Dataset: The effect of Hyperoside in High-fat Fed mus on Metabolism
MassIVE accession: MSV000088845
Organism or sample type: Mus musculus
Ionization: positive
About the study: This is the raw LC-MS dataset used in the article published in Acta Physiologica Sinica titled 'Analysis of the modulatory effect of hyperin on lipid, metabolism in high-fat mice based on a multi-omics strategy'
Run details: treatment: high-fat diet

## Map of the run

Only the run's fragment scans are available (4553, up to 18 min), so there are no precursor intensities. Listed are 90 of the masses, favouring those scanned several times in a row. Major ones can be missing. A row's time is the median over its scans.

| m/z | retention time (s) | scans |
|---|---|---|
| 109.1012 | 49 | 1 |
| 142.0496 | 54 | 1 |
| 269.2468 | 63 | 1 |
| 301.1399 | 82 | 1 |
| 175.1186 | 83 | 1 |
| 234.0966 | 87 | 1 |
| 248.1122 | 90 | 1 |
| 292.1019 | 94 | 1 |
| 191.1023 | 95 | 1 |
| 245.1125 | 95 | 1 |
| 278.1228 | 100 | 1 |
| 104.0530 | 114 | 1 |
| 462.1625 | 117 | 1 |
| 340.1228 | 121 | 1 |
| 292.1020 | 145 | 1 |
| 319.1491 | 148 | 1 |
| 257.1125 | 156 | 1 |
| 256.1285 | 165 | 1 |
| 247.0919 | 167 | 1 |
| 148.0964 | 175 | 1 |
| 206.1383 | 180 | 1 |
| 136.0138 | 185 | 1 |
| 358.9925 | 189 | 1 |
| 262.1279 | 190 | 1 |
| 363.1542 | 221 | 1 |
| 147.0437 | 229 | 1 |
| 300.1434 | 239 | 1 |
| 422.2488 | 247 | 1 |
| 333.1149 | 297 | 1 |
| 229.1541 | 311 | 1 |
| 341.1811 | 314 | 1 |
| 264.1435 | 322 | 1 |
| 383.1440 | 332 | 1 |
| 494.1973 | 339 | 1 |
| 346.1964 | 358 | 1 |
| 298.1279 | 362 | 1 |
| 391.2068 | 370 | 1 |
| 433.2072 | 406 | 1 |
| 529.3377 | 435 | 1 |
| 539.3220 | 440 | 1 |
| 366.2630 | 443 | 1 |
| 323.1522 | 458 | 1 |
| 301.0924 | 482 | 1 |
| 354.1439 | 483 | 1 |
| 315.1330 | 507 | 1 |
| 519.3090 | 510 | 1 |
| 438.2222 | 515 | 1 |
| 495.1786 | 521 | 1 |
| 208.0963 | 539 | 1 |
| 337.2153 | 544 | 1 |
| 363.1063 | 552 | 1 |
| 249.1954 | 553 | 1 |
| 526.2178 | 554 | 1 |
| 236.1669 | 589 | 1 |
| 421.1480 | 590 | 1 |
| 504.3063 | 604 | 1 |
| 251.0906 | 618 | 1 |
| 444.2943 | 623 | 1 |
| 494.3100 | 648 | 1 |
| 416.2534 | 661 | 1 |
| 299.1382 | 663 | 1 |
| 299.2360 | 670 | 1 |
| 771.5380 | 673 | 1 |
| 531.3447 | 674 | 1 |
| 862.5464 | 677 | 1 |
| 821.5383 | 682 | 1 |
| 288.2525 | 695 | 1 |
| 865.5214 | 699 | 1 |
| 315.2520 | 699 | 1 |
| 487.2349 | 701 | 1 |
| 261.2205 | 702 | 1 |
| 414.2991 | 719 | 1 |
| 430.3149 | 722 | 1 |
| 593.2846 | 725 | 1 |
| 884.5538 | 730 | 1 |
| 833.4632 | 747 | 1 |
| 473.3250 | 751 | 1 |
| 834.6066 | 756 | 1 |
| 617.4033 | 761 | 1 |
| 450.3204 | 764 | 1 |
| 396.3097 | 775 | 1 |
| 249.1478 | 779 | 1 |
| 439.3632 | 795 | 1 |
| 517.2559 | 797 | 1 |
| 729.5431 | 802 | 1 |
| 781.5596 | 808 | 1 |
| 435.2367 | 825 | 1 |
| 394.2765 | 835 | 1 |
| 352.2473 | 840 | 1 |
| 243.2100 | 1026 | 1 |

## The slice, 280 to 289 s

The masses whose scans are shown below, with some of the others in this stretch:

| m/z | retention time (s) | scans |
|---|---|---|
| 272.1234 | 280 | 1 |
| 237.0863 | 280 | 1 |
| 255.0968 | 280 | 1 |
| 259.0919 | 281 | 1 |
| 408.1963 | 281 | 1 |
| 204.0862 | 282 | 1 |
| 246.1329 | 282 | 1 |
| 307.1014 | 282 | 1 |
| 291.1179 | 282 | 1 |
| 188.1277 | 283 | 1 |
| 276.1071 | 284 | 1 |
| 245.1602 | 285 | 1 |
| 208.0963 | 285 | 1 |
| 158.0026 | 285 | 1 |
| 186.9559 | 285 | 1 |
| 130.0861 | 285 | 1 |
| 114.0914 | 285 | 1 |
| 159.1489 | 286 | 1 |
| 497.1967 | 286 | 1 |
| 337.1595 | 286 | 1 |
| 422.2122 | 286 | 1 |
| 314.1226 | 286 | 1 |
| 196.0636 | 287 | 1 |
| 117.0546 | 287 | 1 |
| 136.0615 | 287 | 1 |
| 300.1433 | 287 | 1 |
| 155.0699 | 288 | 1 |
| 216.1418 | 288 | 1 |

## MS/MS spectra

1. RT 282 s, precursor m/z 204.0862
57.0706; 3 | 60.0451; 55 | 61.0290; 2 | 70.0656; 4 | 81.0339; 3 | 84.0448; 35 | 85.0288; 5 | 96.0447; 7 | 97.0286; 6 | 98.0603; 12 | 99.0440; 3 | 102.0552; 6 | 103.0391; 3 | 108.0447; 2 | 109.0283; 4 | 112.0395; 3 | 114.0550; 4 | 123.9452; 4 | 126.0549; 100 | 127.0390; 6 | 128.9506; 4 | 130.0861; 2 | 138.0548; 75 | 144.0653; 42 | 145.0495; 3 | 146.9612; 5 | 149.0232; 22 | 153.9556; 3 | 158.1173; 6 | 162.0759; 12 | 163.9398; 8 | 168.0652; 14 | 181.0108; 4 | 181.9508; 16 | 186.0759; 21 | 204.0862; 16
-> Precursor loses H2O to 186.0759, 2 H2O to 168.0652, C2H2O to 162.0759, C2H4O2 to 144.0653. Assigned product ions: 138.0548 C7H8NO2+, 126.0549 C6H8NO2+, 60.0451 C2H6NO+. [M+H-H2O]+ of C8H15NO6; probably N-acetylglucosamine, CC(=O)NC1C(O)OC(CO)C(O)C1O or a near isomer. Confidence 0.75. Class: Organooxygen compounds.
Possible structures for C8H15NO6 [M+H-H2O]+ (probability):
- N-acetylglucosamine, CC(=O)NC1C(O)OC(CO)C(O)C1O, p=0.22
- N-Acetyl-D-Mannosamine, CC(=O)NC(C=O)C(O)C(O)C(O)CO, p=0.05
- something else, p=0.73

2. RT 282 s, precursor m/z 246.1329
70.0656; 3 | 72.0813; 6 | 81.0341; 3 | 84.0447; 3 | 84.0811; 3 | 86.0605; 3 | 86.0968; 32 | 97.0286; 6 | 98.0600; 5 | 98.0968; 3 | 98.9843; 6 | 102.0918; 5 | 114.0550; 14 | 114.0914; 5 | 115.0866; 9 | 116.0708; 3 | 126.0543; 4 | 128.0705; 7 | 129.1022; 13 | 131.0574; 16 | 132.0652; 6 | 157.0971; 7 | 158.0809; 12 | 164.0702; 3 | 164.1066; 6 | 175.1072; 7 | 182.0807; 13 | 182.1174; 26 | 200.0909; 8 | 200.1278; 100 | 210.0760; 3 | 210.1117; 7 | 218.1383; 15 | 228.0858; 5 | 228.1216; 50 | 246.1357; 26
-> Ion formula C11H20NO5+; adduct and structure open. Confidence 0.99. Class: Carboxylic acids and derivatives.

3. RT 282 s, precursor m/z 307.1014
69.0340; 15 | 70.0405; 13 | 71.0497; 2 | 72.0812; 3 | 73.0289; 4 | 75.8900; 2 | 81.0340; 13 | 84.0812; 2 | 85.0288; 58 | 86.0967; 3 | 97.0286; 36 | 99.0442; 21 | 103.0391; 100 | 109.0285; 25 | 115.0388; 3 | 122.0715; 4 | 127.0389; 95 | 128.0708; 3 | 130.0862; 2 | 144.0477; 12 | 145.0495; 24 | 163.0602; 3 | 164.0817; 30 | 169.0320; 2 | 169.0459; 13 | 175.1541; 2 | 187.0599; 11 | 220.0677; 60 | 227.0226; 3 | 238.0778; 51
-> Fragment formulas: 127.0389 C6H7O3+, 103.0391 C4H7O3+, 97.0286 C5H5O2+, 85.0288 C4H5O2+. Ion formula C12H19O9+; adduct and structure open. Confidence 1.00.

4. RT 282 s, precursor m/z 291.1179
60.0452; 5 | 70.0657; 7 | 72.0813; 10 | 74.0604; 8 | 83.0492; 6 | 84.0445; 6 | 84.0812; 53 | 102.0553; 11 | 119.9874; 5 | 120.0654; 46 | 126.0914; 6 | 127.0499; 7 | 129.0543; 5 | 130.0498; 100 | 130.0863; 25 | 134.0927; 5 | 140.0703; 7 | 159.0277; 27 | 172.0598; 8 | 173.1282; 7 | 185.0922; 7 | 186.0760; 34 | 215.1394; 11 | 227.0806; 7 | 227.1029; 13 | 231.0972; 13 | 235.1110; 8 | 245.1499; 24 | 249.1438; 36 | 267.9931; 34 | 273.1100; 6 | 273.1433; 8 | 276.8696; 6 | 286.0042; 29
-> Precursor loses C2H4O2 to 231.0972, CH2O2 + H2O to 227.1029. Fragment formulas: 186.0760 C8H12NO4+, 130.0498 C5H8NO3+, 120.0654 C4H10NO3+, 84.0812 C5H10N+. Ion C11H19N2O7+, likely [M+H]+ of C11H18N2O7; structure open. Confidence 0.78. Class: Carboxylic acids and derivatives.

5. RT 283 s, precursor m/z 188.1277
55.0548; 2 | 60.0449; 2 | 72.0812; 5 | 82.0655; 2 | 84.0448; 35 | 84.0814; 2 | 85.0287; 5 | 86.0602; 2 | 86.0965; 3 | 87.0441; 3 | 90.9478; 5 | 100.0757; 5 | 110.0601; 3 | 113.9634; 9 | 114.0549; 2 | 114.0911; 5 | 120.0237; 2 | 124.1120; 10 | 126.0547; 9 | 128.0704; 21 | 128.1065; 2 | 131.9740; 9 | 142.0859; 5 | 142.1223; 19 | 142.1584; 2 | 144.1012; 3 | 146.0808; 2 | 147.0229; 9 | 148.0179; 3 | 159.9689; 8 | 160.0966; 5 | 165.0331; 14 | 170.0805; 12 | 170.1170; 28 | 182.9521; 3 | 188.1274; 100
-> Ion C9H18NO3+, likely [M+H]+ of C9H17NO3; structure open. Confidence 0.80.

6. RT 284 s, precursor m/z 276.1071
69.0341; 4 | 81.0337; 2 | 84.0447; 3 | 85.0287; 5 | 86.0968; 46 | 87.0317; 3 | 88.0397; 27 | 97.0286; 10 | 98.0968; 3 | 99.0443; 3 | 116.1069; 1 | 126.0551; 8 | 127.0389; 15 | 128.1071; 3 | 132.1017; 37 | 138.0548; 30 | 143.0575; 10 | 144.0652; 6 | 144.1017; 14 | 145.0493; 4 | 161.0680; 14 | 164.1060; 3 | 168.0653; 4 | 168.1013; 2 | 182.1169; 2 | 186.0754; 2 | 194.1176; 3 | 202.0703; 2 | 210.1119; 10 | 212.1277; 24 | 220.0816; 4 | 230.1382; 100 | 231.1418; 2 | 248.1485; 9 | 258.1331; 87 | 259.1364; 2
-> Low-mass fragments fit 138.0548 C7H8NO2+, 132.1017 C6H14NO2+, 127.0389 C6H7O3+, 88.0397 C3H6NO2+, 86.0968 C5H12N+. Often a marker: 86.0968 (leucine or isoleucine immonium); isomers are possible.

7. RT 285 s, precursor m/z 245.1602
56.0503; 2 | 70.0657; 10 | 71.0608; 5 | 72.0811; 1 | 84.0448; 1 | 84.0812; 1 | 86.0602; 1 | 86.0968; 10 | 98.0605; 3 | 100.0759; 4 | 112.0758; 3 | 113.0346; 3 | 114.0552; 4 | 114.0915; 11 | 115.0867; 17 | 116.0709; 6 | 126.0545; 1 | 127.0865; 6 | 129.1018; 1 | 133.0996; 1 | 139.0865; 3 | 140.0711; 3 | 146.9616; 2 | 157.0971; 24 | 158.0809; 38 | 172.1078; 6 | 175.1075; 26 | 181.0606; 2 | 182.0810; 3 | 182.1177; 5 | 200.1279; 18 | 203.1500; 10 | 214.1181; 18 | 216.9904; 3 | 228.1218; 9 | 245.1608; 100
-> Ion C10H21N4O3+, likely [M+H]+ of C10H20N4O3; structure open. Confidence 0.95. Class: Carboxylic acids and derivatives.
Possible structures for C10H20N4O3 [M+H]+ (probability):
- CN=C(NC)NCCCC(NC(C)=O)C(=O)O (in silico), p=0.23
- something else, p=0.77

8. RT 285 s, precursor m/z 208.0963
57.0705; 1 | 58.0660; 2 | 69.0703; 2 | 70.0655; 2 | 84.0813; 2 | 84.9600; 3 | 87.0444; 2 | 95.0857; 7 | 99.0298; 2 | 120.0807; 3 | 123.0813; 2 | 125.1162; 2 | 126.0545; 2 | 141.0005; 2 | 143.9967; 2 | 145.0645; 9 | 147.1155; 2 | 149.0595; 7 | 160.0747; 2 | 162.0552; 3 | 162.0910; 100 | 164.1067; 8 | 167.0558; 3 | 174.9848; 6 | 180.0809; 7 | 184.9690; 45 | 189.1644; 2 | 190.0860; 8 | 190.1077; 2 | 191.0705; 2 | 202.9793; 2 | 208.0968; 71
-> Peaks explained: 162.0910 C10H12NO+, 145.0645 C10H9O+. Ion C11H14NO3+, likely [M+H]+ of C11H13NO3; structure open. Confidence 0.92.
Possible structures for C11H13NO3 [M+H]+ (probability):
- 3-acetylphenylalanine, CC(=O)c1cccc(CC(N)C(=O)O)c1, p=0.22
- 4-acetyl-phenylalanine, CC(=O)c1ccc(CC(N)C(=O)O)cc1, p=0.09
- something else, p=0.69

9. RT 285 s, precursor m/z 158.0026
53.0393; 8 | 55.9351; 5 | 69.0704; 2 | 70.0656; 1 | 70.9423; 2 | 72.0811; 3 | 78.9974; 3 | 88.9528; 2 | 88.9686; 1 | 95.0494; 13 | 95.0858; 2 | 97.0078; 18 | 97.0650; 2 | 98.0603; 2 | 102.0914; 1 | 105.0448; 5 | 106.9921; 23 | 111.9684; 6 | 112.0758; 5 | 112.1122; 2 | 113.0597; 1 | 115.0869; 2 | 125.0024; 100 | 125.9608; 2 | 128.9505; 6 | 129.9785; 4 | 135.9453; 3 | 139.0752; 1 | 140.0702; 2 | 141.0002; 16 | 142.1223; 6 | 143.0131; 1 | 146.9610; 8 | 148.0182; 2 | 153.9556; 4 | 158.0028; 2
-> Unknown.

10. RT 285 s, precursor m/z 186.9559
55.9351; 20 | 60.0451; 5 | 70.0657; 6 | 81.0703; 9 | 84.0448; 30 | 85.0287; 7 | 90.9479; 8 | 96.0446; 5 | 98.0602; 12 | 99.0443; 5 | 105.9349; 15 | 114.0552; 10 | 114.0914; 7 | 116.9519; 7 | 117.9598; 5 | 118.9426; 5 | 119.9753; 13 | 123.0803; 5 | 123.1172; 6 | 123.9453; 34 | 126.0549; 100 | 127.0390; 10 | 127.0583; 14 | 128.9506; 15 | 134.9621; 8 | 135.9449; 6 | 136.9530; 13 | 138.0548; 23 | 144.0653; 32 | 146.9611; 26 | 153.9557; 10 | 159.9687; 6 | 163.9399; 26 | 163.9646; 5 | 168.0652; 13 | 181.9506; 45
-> Likely iron adduct ion: FeC4H5NO4+. Confidence 0.87.

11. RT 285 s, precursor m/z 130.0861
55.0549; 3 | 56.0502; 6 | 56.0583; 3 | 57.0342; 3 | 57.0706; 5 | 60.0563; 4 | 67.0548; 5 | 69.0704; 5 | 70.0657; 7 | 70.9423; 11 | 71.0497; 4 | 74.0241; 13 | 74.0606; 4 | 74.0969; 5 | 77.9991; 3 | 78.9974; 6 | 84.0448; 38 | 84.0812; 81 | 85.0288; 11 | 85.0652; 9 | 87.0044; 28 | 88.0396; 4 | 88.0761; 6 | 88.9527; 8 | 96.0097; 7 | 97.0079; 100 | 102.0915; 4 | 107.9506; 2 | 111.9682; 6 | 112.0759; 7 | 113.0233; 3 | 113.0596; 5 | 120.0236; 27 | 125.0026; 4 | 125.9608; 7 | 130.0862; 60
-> Precursor loses C2H7N to 85.0288, CH2O2 to 84.0812, C2H6O to 84.0448, C4H8 to 74.0241. Tentative composition C6H12NO2+. This spectrum alone may not be enough to confirm it.

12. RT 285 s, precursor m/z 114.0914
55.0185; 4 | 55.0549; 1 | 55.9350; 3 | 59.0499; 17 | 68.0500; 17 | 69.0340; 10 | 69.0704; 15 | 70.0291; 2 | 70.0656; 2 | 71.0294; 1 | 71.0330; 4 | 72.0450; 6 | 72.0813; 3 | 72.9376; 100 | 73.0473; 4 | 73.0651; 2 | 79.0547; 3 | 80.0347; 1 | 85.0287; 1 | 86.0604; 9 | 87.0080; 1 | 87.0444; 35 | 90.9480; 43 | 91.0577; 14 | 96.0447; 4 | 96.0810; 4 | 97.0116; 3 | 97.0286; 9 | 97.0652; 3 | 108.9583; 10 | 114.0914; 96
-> Precursor loses CH3NO to 69.0704, C2H7N to 69.0340, C2H6O to 68.0500. Fragment formulas: 68.0500 C4H6N+, 59.0499 C3H7O+. Ion C6H12NO+, likely [M+H]+ of C6H11NO; structure open.

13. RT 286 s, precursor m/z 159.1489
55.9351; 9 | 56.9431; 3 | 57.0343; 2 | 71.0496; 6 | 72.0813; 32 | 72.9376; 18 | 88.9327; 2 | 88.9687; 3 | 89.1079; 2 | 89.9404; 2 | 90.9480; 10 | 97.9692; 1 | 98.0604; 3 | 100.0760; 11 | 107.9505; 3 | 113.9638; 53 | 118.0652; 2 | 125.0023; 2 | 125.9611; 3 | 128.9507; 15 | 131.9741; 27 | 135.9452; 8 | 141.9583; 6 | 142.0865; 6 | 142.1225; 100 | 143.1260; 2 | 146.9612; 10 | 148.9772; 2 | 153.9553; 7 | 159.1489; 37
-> Ion C8H19N2O+, likely [M+H]+ of C8H18N2O; structure open. Confidence 0.92.
Possible structures for C8H18N2O [M+H]+ (probability):
- N-(3-aminopropyl)pentanamide, CCCCC(=O)NCCCN (in silico), p=0.05
- putrescine-C4:0, CCCC(=O)NCCCCN, p=0.05
- 5-amino-N-propylpentanamide, CCCNC(=O)CCCCN, p=0.03
- something else, p=0.87

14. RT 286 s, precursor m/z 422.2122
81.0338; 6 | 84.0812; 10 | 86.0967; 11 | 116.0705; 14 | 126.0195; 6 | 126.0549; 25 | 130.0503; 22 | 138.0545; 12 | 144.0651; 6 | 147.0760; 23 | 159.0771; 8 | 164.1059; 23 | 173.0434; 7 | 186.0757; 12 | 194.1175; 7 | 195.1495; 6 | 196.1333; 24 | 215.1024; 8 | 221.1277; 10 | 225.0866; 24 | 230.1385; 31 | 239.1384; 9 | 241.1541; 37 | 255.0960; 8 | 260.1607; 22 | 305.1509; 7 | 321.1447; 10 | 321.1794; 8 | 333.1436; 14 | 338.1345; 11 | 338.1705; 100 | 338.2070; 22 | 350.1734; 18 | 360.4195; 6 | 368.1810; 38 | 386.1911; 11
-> Precursor loses 2 H2O to 386.1911, 3 H2O to 368.1810, C6H10O5 to 260.1607. Assigned product ions: 368.1810 C17H26N3O6+, 338.1705 C16H24N3O5+. Ion C17H32N3O9+, likely [M+H]+ of C17H31N3O9; structure open. Confidence 0.80.

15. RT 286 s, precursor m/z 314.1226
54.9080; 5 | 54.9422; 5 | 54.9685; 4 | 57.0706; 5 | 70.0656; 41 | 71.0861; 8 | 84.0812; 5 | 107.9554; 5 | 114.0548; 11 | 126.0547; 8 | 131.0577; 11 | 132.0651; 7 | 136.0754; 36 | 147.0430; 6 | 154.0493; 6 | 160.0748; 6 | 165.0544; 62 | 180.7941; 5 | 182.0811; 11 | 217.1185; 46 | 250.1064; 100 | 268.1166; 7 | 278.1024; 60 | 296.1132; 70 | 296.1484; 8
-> Ion C14H20NO7+, likely [M+H]+ of C14H19NO7; structure open. Confidence 0.95. Class: Carboxylic acids and derivatives.
Possible structures for C14H19NO7 [M+H]+ (probability):
- O=C(O)C(Cc1ccc(O)cc1)NCC1(O)OCC(O)C1O (in silico), p=0.10
- O=C(O)C(Cc1ccc(O)cc1)NCC(=O)C(O)C(O)CO (in silico), p=0.07
- something else, p=0.83

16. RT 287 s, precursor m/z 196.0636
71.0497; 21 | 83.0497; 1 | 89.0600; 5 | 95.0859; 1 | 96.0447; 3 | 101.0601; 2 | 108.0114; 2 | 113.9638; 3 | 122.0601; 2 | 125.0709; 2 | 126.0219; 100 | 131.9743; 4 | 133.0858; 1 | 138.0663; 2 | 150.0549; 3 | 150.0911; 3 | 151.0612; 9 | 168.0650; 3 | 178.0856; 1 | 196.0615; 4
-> Peaks explained: 126.0219 C2H8NO3S+, 71.0497 C4H7O+. Ion C6H14NO4S+, likely [M+H]+ of C6H13NO4S; structure open. Confidence 0.96.
Possible structures for C6H13NO4S [M+H]+ (probability):
- 2-(butanoylamino)ethanesulfonic acid, CCCC(=O)NCCS(=O)(=O)O (in silico), p=0.14
- something else, p=0.86

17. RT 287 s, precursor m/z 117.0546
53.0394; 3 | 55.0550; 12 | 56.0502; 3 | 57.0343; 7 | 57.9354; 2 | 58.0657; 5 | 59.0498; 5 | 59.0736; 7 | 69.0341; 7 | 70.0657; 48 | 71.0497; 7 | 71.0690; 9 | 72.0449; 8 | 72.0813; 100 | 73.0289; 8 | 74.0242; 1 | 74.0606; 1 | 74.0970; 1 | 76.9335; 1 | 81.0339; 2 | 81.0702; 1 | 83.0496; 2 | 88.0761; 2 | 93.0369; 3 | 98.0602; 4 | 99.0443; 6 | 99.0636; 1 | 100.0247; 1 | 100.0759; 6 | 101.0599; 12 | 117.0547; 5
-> Low-mass fragments fit 101.0599 C5H9O2+, 99.0443 C5H7O2+.

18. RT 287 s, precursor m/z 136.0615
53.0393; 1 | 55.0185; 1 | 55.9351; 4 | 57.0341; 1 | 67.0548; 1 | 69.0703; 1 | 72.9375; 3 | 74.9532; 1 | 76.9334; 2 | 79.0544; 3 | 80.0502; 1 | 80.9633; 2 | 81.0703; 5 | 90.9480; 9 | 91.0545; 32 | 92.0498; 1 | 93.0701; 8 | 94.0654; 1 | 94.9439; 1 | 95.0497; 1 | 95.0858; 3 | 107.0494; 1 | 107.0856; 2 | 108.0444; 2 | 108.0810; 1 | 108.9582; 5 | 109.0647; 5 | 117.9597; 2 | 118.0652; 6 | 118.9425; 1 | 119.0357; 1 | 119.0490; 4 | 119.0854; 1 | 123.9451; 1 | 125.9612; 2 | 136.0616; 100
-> Tentative composition C5H6N5+.

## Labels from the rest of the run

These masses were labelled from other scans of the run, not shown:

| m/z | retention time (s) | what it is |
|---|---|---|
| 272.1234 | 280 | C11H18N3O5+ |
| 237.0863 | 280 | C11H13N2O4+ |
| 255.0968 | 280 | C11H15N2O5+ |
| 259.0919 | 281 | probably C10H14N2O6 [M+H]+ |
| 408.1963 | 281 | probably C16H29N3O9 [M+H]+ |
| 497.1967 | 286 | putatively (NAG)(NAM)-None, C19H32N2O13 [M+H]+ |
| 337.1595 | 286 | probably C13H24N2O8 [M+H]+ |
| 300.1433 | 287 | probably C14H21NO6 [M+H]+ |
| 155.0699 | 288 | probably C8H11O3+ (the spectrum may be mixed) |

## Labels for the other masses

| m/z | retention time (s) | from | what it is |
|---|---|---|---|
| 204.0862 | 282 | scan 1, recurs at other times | likely N-acetylglucosamine or an isomer, C8H15NO6 [M+H-H2O]+ (perhaps background, or a peak's tail) |
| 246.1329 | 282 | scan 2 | C11H20NO5+ |
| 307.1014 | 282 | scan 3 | C12H19O9+ |
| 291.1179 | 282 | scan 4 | probably C11H18N2O7 [M+H]+ |
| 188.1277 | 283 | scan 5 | probably C9H17NO3 [M+H]+ |
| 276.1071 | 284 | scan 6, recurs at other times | unknown (perhaps background, or a peak's tail) |
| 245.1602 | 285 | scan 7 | probably C10H20N4O3 [M+H]+ |
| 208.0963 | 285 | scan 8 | probably C11H13NO3 [M+H]+ |
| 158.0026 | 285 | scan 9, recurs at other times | unknown (perhaps background, or a peak's tail) |
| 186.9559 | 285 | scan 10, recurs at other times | probably an iron adduct ion (perhaps background, or a peak's tail) |
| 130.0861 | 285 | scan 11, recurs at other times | tentatively C6H12NO2+ (perhaps background, or a peak's tail) |
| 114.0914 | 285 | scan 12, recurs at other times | probably C6H11NO [M+H]+ (perhaps background, or a peak's tail) |
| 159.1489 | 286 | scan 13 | probably C8H18N2O [M+H]+ |
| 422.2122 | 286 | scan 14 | probably C17H31N3O9 [M+H]+ |
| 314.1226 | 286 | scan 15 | probably C14H19NO7 [M+H]+ |
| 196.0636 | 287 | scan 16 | probably C6H13NO4S [M+H]+ |
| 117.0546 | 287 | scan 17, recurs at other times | unknown (perhaps background, or a peak's tail) |
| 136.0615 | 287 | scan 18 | tentatively C5H6N5+ |
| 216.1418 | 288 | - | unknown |